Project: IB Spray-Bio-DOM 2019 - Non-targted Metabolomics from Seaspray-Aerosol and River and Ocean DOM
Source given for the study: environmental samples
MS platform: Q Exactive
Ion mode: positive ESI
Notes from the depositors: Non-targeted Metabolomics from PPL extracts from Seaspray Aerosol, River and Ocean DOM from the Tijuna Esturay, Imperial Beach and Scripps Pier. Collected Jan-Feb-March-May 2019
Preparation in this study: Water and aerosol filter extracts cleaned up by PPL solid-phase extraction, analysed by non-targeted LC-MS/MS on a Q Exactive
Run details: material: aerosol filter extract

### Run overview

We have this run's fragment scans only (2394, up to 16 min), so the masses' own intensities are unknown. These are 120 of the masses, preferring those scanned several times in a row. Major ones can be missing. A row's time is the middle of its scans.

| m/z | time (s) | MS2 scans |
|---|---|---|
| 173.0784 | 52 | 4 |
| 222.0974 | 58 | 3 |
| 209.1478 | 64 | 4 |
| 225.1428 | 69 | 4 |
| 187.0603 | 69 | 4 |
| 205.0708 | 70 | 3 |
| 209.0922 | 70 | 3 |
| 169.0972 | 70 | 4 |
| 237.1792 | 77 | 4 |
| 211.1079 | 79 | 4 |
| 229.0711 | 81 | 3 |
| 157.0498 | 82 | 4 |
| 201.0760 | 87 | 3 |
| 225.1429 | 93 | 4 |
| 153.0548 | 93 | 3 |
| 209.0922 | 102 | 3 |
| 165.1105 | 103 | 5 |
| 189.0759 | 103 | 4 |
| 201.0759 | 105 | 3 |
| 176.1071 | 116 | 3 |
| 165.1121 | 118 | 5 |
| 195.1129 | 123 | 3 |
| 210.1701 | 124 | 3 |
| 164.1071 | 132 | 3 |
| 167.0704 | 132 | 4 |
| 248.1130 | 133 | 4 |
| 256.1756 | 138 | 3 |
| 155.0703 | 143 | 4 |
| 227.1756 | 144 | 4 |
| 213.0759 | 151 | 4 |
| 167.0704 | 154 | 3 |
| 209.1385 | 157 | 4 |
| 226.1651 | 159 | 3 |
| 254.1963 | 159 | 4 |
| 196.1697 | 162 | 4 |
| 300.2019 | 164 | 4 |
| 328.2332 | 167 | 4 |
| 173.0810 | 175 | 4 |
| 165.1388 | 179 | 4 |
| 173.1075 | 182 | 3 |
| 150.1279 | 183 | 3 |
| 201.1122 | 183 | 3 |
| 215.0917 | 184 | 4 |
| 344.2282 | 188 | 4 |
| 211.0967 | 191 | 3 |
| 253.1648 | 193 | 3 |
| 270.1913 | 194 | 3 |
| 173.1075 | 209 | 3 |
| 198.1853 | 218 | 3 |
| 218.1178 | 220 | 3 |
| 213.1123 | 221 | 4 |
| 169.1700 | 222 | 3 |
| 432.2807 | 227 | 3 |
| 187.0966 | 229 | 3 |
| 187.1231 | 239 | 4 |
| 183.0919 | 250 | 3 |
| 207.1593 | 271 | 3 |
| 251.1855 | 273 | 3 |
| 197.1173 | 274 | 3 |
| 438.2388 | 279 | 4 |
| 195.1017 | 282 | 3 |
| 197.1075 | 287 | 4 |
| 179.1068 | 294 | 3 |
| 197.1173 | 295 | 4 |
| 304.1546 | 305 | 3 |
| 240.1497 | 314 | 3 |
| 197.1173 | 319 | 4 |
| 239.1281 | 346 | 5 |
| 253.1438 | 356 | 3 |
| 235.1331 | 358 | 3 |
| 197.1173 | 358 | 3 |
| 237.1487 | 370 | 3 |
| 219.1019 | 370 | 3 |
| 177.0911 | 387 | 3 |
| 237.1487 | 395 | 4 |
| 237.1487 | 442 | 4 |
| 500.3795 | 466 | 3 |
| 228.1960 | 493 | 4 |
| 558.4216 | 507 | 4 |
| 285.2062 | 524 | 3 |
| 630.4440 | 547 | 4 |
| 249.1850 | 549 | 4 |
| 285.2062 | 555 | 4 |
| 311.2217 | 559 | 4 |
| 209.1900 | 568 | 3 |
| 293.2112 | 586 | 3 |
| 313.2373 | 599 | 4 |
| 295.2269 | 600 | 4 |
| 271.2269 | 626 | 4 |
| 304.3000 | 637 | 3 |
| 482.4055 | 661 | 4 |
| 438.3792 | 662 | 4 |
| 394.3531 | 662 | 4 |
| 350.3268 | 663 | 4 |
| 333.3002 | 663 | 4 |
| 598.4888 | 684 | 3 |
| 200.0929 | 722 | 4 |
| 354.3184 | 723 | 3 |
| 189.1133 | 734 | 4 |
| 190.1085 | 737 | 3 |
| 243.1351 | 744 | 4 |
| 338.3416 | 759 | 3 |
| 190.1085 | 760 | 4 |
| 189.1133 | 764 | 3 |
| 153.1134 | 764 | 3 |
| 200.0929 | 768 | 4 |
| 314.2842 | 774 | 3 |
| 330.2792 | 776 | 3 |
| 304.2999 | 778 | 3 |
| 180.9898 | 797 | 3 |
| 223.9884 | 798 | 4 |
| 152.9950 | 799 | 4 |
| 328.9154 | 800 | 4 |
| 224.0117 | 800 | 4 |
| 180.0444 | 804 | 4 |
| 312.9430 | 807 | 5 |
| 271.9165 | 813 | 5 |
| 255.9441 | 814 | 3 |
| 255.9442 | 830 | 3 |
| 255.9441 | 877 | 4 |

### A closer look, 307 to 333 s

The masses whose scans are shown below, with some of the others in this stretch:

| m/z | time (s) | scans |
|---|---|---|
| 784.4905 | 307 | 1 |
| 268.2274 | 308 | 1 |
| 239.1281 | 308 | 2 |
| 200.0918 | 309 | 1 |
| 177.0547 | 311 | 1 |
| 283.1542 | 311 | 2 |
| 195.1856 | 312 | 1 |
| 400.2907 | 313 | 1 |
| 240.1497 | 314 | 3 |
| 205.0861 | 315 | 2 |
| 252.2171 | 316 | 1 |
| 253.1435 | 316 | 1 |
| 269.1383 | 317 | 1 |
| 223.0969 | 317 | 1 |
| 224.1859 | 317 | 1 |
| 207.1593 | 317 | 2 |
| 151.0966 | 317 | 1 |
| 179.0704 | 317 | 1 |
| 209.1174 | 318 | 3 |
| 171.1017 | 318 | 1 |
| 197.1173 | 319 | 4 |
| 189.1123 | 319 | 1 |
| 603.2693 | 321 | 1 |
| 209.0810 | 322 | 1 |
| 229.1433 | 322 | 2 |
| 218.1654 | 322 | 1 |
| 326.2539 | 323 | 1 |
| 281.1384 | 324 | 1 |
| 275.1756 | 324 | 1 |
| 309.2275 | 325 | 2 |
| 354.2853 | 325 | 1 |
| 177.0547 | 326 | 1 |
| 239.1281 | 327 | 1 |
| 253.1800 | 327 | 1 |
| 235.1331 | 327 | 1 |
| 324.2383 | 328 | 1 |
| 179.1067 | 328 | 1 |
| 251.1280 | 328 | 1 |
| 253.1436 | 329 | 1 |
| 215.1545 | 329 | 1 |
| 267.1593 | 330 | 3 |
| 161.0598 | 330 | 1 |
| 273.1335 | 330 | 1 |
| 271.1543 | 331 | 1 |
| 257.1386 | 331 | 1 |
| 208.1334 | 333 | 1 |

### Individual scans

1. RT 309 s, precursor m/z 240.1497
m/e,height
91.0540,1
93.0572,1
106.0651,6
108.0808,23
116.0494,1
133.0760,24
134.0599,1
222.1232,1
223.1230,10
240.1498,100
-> Putatively Ditolylguanidine (C15H17N3, [M+H]+): N=C(Nc1ccccc1C)Nc1ccccc1C. Compound class: Benzenoids > Benzene and substituted derivatives.
Assigned peaks: 91.0540 C7H7+; 106.0651 C7H8N+; 108.0808 C7H10N+; 116.0494 C8H6N+; 133.0760 C8H9N2+; 223.1230 C15H15N2+; 240.1498 C15H18N3+ (precursor)

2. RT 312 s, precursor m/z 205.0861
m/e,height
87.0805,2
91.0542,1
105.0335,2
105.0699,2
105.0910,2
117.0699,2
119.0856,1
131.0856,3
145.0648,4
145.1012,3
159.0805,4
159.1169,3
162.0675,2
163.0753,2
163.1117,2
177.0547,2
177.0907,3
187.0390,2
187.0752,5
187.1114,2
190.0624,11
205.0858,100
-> The ion is C12H13O3+. Confidence 1.00.
Assigned peaks: 91.0542 C7H7+; 105.0335 C7H5O+; 105.0699 C8H9+; 117.0699 C9H9+; 119.0856 C9H11+; 131.0856 C10H11+; 145.0648 C10H9O+; 159.0805 C11H11O+; 162.0675 C10H10O2+•; 163.0753 C10H11O2+; 177.0547 C10H9O3+; 177.0907 C11H13O2+; 187.0752 C12H11O2+; 190.0624 C11H10O3+•; 205.0858 C12H13O3+ (precursor)

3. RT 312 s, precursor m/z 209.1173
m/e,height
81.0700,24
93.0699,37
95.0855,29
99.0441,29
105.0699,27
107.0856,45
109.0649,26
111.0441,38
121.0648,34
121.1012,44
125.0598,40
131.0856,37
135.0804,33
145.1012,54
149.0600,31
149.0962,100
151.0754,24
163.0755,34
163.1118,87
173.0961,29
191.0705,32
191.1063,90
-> Precursor loses H2O to 191.1063, CH2O2 to 163.1118, C2H4O2 to 149.0962, CH2O2 + H2O to 145.1012. Small ions: 163.1118 C11H15O+, 151.0754 C9H11O2+, 149.0962 C10H13O+, 145.1012 C11H13+, 135.0804 C9H11O+, 131.0856 C10H11+, 125.0598 C7H9O2+, 121.0648 C8H9O+, 111.0441 C6H7O2+, 109.0649 C7H9O+, 107.0856 C8H11+, 105.0699 C8H9+, 99.0441 C5H7O2+, 95.0855 C7H11+, 93.0699 C7H9+, 81.0700 C6H9+.

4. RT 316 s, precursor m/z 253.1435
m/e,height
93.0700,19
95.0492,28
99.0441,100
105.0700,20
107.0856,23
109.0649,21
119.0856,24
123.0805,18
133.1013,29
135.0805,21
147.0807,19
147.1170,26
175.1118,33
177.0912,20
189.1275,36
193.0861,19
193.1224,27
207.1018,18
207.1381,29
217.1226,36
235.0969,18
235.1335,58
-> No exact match. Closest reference: artemisinin, CC1CCC2C(C)C(=O)OC3OC4(C)CCC1C32OO4 ([M+H-H2O]+ 265.1434), shifted by -12.0000 (-C). That gives C14H21O4+. The scaffold is a hypothesis.
Assigned peaks: 93.0700 C7H9+; 95.0492 C6H7O+; 99.0441 C5H7O2+; 105.0700 C8H9+; 107.0856 C8H11+; 109.0649 C7H9O+; 119.0856 C9H11+; 135.0805 C9H11O+; 147.0807 C10H11O+; 147.1170 C11H15+; 175.1118 C12H15O+; 177.0912 C11H13O2+; 189.1275 C13H17O+; 193.1224 C12H17O2+; 207.1018 C12H15O3+; 207.1381 C13H19O2+; 217.1226 C14H17O2+; 235.1335 C14H19O3+

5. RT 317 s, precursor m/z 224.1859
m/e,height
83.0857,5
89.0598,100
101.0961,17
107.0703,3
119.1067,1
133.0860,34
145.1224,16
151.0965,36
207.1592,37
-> Best structure, with high confidence: Triethylene glycol monobutyl ether, CCCCOCCOCCOCCO (C10H22O4, [M+NH4]+). Confidence 0.96. Likely class: Organooxygen compounds.
Assigned peaks: 83.0857 C6H11+; 89.0598 C4H9O2+; 101.0961 C6H13O+; 145.1224 C8H17O2+; 151.0965 C6H15O4+; 207.1592 C10H23O4+
Chance of each structure for C10H22O4 [M+NH4]+: Triethylene glycol monobutyl ether, CCCCOCCOCCOCCO: 0.96; something else: 0.04

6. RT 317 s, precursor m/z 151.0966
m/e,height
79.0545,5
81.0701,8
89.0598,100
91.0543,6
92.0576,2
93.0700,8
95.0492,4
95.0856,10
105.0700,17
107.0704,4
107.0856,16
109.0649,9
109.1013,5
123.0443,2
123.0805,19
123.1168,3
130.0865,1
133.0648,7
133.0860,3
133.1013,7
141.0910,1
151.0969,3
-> The ion is C6H15O4+. Confidence 1.00. Likely class: Organooxygen compounds. May be an in-source fragment.
Assigned peaks: 79.0545 C6H7+; 89.0598 C4H9O2+; 151.0969 C6H15O4+ (precursor)

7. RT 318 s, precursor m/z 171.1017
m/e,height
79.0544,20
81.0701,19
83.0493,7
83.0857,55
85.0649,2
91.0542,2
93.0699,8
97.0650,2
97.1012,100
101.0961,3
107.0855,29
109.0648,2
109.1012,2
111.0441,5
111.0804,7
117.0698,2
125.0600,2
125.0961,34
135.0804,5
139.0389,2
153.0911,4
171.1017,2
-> The ion is C9H15O3+. Confidence 1.00.
Assigned peaks: 79.0544 C6H7+; 81.0701 C6H9+; 83.0493 C5H7O+; 83.0857 C6H11+; 93.0699 C7H9+; 97.1012 C7H13+; 107.0855 C8H11+; 111.0441 C6H7O2+; 111.0804 C7H11O+; 125.0961 C8H13O+; 135.0804 C9H11O+; 153.0911 C9H13O2+; 171.1017 C9H15O3+ (precursor)

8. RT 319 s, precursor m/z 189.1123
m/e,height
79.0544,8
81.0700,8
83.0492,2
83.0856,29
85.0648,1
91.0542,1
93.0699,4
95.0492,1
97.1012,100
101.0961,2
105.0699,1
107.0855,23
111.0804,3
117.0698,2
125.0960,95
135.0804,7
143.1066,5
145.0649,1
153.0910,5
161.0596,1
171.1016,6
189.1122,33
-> Neutral formula C9H16O4 ([M+H]+); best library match Azelaic acid, SMILES O=C(O)CCCCCCCC(=O)O. In shorthand, FA 9:1;O2. (Fatty Acyls).
Assigned peaks: 79.0544 C6H7+; 81.0700 C6H9+; 83.0492 C5H7O+; 83.0856 C6H11+; 91.0542 C7H7+; 93.0699 C7H9+; 97.1012 C7H13+; 101.0961 C6H13O+; 107.0855 C8H11+; 111.0804 C7H11O+; 117.0698 C9H9+; 125.0960 C8H13O+; 135.0804 C9H11O+; 143.1066 C8H15O2+; 153.0910 C9H13O2+; 171.1016 C9H15O3+; 189.1122 C9H17O4+ (precursor)

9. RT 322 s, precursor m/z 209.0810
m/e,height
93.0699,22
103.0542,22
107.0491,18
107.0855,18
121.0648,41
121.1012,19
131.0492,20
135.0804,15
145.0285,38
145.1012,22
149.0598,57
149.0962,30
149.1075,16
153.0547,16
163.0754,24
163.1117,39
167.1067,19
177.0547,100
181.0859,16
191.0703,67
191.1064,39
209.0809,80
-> The ion is C11H13O4+. Confidence 1.00.
Assigned peaks: 93.0699 C7H9+; 103.0542 C8H7+; 107.0491 C7H7O+; 107.0855 C8H11+; 121.0648 C8H9O+; 131.0492 C9H7O+; 135.0804 C9H11O+; 145.0285 C9H5O2+; 149.0598 C9H9O2+; 153.0547 C8H9O3+; 163.0754 C10H11O2+; 177.0547 C10H9O3+; 181.0859 C10H13O3+; 191.0703 C11H11O3+; 209.0809 C11H13O4+ (precursor)

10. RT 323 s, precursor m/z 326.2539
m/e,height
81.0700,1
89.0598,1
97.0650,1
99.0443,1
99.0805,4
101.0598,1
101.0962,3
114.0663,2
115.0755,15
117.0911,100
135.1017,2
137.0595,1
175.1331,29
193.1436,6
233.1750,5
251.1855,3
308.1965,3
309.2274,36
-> [M+NH4]+ of C15H32O6; a weak lead is PPG (5), CC(O)COC(C)COC(C)COC(C)COC(C)CO or something close to it. Confidence 0.57. Likely class: Organooxygen compounds.
Assigned peaks: 99.0805 C6H11O+; 115.0755 C6H11O2+; 117.0911 C6H13O2+; 175.1331 C9H19O3+; 193.1436 C9H21O4+; 233.1750 C12H25O4+; 309.2274 C15H33O6+
Chance of each structure for C15H32O6 [M+NH4]+: PPG (5), CC(O)COC(C)COC(C)COC(C)COC(C)CO: 0.33; OCCCOCCCOCCCOCCCOCCCO: 0.22; CC(O)COCC(C)OCC(C)OCC(C)OCC(C)O (in silico): 0.06; CC(O)COC(C)COCC(C)OCC(C)OCC(C)O: 0.04; CC(O)COCC(C)OC(C)COCC(C)OC(C)CO: 0.03; something else: 0.32

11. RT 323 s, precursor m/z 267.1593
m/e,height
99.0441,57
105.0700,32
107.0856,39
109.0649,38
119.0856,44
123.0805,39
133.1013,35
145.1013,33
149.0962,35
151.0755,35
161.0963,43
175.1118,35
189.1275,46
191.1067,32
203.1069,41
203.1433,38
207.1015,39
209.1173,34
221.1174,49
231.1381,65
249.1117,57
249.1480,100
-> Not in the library, but it fragments like parthenolide (C=C1C(=O)OC2C1CCC(C)=CCCC1(C)OC21) offset by +18.0106 = +H2O. Ion formula C15H23O4+. The formula is firmer than the structure.
Assigned peaks: 105.0700 C8H9+; 107.0856 C8H11+; 109.0649 C7H9O+; 119.0856 C9H11+; 145.1013 C11H13+; 149.0962 C10H13O+; 151.0755 C9H11O2+; 161.0963 C11H13O+; 175.1118 C12H15O+; 189.1275 C13H17O+; 191.1067 C12H15O2+; 203.1069 C13H15O2+; 203.1433 C14H19O+; 207.1015 C12H15O3+; 209.1173 C12H17O3+; 221.1174 C13H17O3+; 231.1381 C15H19O2+; 249.1480 C15H21O3+

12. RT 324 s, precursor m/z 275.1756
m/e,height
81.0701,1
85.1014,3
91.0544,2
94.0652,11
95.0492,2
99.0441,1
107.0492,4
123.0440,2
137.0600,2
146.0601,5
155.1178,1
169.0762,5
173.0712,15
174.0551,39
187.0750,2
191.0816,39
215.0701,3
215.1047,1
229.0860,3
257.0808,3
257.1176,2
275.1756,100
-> Ion C16H23N2O2+, likely [M+H]+ of C16H22N2O2; structure open. Confidence 0.83.
Assigned peaks: 85.1014 C6H13+; 91.0544 C7H7+; 94.0652 C6H8N+; 95.0492 C6H7O+; 107.0492 C7H7O+; 137.0600 C8H9O2+; 146.0601 C9H8NO+; 173.0712 C10H9N2O+; 174.0551 C10H8NO2+; 187.0750 C12H11O2+; 191.0816 C10H11N2O2+; 275.1756 C16H23N2O2+ (precursor)

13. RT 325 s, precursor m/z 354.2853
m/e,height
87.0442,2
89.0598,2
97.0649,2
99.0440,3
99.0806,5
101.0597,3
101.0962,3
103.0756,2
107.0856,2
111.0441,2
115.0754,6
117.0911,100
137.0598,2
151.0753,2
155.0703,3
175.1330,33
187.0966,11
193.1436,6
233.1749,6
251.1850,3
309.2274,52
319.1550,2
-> Ion C17H40NO6+, likely [M+NH4]+ of C17H36O6; structure open. Confidence 0.95. Likely class: Organooxygen compounds.
Assigned peaks: 99.0806 C6H11O+; 115.0754 C6H11O2+; 117.0911 C6H13O2+; 175.1330 C9H19O3+; 187.0966 C9H15O4+; 193.1436 C9H21O4+; 309.2274 C15H33O6+
Chance of each structure for C17H36O6 [M+NH4]+: CCOCC(C)OCC(C)OCC(C)OCC(C)OCC(C)O: 0.43; CCOC(C)COC(C)COC(C)COC(C)COC(C)CO: 0.11; CCOCCCOCCCOCCCOCCCOCCCO (in silico): 0.03; something else: 0.43

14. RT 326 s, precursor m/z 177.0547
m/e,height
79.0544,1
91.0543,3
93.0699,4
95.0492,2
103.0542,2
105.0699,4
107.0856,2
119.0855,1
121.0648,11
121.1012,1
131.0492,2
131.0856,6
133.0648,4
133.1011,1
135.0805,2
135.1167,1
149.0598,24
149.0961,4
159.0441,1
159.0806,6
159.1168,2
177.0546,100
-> The ion is C10H9O3+. Confidence 1.00.
Assigned peaks: 79.0544 C6H7+; 91.0543 C7H7+; 93.0699 C7H9+; 95.0492 C6H7O+; 103.0542 C8H7+; 105.0699 C8H9+; 121.0648 C8H9O+; 131.0492 C9H7O+; 133.0648 C9H9O+; 149.0598 C9H9O2+; 159.0441 C10H7O2+; 177.0546 C10H9O3+ (precursor)

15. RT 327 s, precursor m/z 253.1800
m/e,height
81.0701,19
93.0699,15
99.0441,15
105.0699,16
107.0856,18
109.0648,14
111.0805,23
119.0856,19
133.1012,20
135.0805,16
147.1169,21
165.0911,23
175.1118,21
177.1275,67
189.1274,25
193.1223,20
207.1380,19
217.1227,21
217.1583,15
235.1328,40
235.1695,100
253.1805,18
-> Ion C15H25O3+, likely [M+H]+ of C15H24O3; structure open. Confidence 0.91.
Assigned peaks: 81.0701 C6H9+; 93.0699 C7H9+; 99.0441 C5H7O2+; 105.0699 C8H9+; 107.0856 C8H11+; 109.0648 C7H9O+; 111.0805 C7H11O+; 119.0856 C9H11+; 135.0805 C9H11O+; 147.1169 C11H15+; 165.0911 C10H13O2+; 175.1118 C12H15O+; 177.1275 C12H17O+; 189.1274 C13H17O+; 193.1223 C12H17O2+; 207.1380 C13H19O2+; 217.1583 C15H21O+; 235.1695 C15H23O2+; 253.1805 C15H25O3+ (precursor)

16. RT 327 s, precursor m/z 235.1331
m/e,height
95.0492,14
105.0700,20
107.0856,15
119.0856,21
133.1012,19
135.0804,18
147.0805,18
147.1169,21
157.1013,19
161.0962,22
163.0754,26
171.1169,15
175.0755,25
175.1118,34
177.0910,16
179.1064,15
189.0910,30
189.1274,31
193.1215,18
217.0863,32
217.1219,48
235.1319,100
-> The ion is C14H19O3+. May be an in-source fragment. Confidence 1.00.
Assigned peaks: 95.0492 C6H7O+; 105.0700 C8H9+; 107.0856 C8H11+; 119.0856 C9H11+; 135.0804 C9H11O+; 147.0805 C10H11O+; 147.1169 C11H15+; 157.1013 C12H13+; 161.0962 C11H13O+; 163.0754 C10H11O2+; 171.1169 C13H15+; 175.0755 C11H11O2+; 175.1118 C12H15O+; 177.0910 C11H13O2+; 179.1064 C11H15O2+; 189.0910 C12H13O2+; 189.1274 C13H17O+; 193.1215 C12H17O2+; 217.1219 C14H17O2+; 235.1319 C14H19O3+ (precursor)

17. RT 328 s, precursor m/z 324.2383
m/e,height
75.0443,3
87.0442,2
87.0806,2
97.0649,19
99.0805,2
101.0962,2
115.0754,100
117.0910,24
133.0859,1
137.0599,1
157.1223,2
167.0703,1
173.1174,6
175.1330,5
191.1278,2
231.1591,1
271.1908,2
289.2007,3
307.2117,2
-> Ion C15H34NO6+, likely [M+NH4]+ of C15H30O6; structure open. Confidence 0.99.
Assigned peaks: 97.0649 C6H9O+; 115.0754 C6H11O2+; 117.0910 C6H13O2+; 173.1174 C9H17O3+; 175.1330 C9H19O3+

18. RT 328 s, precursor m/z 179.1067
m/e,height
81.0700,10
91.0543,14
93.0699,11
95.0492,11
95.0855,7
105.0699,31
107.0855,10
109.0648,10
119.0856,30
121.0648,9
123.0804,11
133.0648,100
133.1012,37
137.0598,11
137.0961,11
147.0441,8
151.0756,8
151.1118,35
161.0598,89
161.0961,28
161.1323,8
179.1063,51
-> The ion is C11H15O2+. Confidence 1.00.
Assigned peaks: 81.0700 C6H9+; 91.0543 C7H7+; 93.0699 C7H9+; 95.0492 C6H7O+; 95.0855 C7H11+; 105.0699 C8H9+; 107.0855 C8H11+; 109.0648 C7H9O+; 119.0856 C9H11+; 121.0648 C8H9O+; 133.0648 C9H9O+; 137.0598 C8H9O2+; 137.0961 C9H13O+; 151.0756 C9H11O2+; 151.1118 C10H15O+; 161.0961 C11H13O+; 179.1063 C11H15O2+ (precursor)

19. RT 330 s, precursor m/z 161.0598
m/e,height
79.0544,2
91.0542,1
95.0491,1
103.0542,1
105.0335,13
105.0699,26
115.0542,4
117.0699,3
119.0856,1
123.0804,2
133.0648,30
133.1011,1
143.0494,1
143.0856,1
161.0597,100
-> The ion is C10H9O2+. Confidence 1.00.
Assigned peaks: 79.0544 C6H7+; 91.0542 C7H7+; 103.0542 C8H7+; 105.0335 C7H5O+; 105.0699 C8H9+; 115.0542 C9H7+; 117.0699 C9H9+; 133.0648 C9H9O+; 161.0597 C10H9O2+ (precursor)

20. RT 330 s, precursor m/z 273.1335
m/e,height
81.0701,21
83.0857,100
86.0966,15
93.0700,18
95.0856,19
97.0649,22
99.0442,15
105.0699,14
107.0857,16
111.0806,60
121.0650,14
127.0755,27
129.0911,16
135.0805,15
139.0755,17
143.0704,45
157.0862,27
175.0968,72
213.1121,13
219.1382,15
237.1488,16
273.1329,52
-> Precursor loses C2H4O2 to 213.1121, C6H10O4 to 127.0755, C6H10O5 to 111.0806, C6H12O6 to 93.0700. Small ions: 157.0862 C8H13O3+, 143.0704 C7H11O3+, 139.0755 C8H11O2+, 135.0805 C9H11O+, 129.0911 C7H13O2+, 127.0755 C7H11O2+, 121.0650 C8H9O+, 111.0806 C7H11O+, 107.0857 C8H11+, 105.0699 C8H9+, 99.0442 C5H7O2+, 97.0649 C6H9O+, 95.0856 C7H11+, 93.0700 C7H9+, 86.0966 C5H12N+, 83.0857 C6H11+, 81.0701 C6H9+.

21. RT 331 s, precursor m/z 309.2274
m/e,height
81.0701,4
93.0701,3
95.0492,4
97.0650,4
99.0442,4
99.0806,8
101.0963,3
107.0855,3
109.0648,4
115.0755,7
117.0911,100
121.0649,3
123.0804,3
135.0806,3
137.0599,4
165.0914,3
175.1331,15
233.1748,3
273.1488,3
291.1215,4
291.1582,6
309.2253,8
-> Comes out with scan 10, and together they fit one molecule, C15H32O6, as [M+NH4]+ there and [M+H]+ here. The ion is then C15H33O6+.
Assigned peaks: 97.0650 C6H9O+; 99.0806 C6H11O+; 115.0755 C6H11O2+; 117.0911 C6H13O2+; 175.1331 C9H19O3+; 309.2253 C15H33O6+ (precursor)
Chance of each structure for C15H32O6 [M+H]+: OCCCOCCCOCCCOCCCOCCCO: 0.09; PPG (5), CC(O)COC(C)COC(C)COC(C)COC(C)CO: 0.05; something else: 0.86

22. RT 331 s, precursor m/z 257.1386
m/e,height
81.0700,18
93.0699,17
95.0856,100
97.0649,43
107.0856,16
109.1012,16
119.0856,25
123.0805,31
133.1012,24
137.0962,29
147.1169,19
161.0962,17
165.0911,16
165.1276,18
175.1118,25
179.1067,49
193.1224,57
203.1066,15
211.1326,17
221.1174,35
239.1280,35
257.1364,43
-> Ion C13H21O5+, likely [M+H]+ of C13H20O5; structure open. Confidence 0.87.
Assigned peaks: 81.0700 C6H9+; 93.0699 C7H9+; 95.0856 C7H11+; 97.0649 C6H9O+; 107.0856 C8H11+; 109.1012 C8H13+; 119.0856 C9H11+; 137.0962 C9H13O+; 147.1169 C11H15+; 161.0962 C11H13O+; 165.0911 C10H13O2+; 165.1276 C11H17O+; 175.1118 C12H15O+; 179.1067 C11H15O2+; 193.1224 C12H17O2+; 203.1066 C13H15O2+; 211.1326 C12H19O3+; 221.1174 C13H17O3+; 239.1280 C13H19O4+; 257.1364 C13H21O5+ (precursor)

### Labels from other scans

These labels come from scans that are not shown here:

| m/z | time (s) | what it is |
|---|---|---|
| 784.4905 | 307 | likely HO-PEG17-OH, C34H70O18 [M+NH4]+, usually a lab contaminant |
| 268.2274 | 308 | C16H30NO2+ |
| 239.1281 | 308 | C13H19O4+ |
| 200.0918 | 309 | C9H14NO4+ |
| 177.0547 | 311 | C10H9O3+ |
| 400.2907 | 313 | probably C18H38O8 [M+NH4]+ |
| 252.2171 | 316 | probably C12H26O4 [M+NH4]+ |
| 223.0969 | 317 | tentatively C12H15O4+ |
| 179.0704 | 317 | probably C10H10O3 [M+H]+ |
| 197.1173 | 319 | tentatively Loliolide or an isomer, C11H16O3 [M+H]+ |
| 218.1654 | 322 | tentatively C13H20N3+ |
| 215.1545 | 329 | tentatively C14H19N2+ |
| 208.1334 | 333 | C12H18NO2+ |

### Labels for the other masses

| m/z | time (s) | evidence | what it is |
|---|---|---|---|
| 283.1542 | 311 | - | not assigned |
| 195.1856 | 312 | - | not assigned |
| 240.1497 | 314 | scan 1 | putatively Ditolylguanidine, C15H17N3 [M+H]+, usually a lab contaminant |
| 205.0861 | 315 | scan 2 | C12H13O3+ |
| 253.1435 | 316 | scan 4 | C14H21O4+ |
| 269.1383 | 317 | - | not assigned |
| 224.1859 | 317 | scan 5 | Triethylene glycol monobutyl ether, C10H22O4 [M+NH4]+, usually a lab contaminant |
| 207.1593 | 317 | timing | probably [M+H]+ of the molecule that gives 224.1859 (Triethylene glycol monobutyl ether), usually a lab contaminant |
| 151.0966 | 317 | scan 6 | C6H15O4+ |
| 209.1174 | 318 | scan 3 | not assigned |
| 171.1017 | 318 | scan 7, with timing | probably [M+H-H2O]+ of the molecule that gives 189.1123 (putatively Azelaic acid) |
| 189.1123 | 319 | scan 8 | putatively Azelaic acid, C9H16O4 [M+H]+ |
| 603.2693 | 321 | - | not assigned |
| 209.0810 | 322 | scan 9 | C11H13O4+ |
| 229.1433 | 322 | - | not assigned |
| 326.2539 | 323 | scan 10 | tentatively PPG (5) or an isomer, C15H32O6 [M+NH4]+, usually a lab contaminant |
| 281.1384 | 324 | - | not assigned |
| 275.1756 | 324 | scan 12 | probably C16H22N2O2 [M+H]+ |
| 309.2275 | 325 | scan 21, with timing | probably [M+H]+ of the molecule that gives 326.2539 (tentatively PPG (5) or an isomer), usually a lab contaminant |
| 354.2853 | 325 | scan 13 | probably C17H36O6 [M+NH4]+ |
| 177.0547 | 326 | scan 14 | C10H9O3+ |
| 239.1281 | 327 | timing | probably [M+H-H2O]+ of the molecule that gives 257.1386 (C13H20O5) |
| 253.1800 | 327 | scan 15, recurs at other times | probably C15H24O3 [M+H]+ (perhaps background, or a peak's tail) |
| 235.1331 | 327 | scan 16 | C14H19O3+ |
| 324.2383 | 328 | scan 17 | probably C15H30O6 [M+NH4]+ |
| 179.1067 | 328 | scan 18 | C11H15O2+ |
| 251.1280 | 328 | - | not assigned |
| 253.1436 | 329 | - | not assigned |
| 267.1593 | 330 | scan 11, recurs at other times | C15H23O4+ (perhaps background, or a peak's tail) |
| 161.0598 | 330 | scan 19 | C10H9O2+ |
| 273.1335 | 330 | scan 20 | not assigned |
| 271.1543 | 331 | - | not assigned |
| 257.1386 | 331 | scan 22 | probably C13H20O5 [M+H]+ |

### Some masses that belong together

- At 317 s, 2 masses probably come from one molecule, Triethylene glycol monobutyl ether (C10H22O4), usually a lab contaminant: 224.1859 [M+NH4]+ and 207.1593 [M+H]+.
- At 319 s, 2 masses probably come from one molecule, putatively Azelaic acid (C9H16O4): 189.1123 [M+H]+ and 171.1017 [M+H-H2O]+.
- At 323 s, 2 masses probably come from one molecule, tentatively PPG (5) or an isomer (C15H32O6), usually a lab contaminant: 326.2539 [M+NH4]+ and 309.2275 [M+H]+.
- At 331 s, 2 masses probably come from one molecule, C13H20O5: 257.1386 [M+H]+ and 239.1281 [M+H-H2O]+.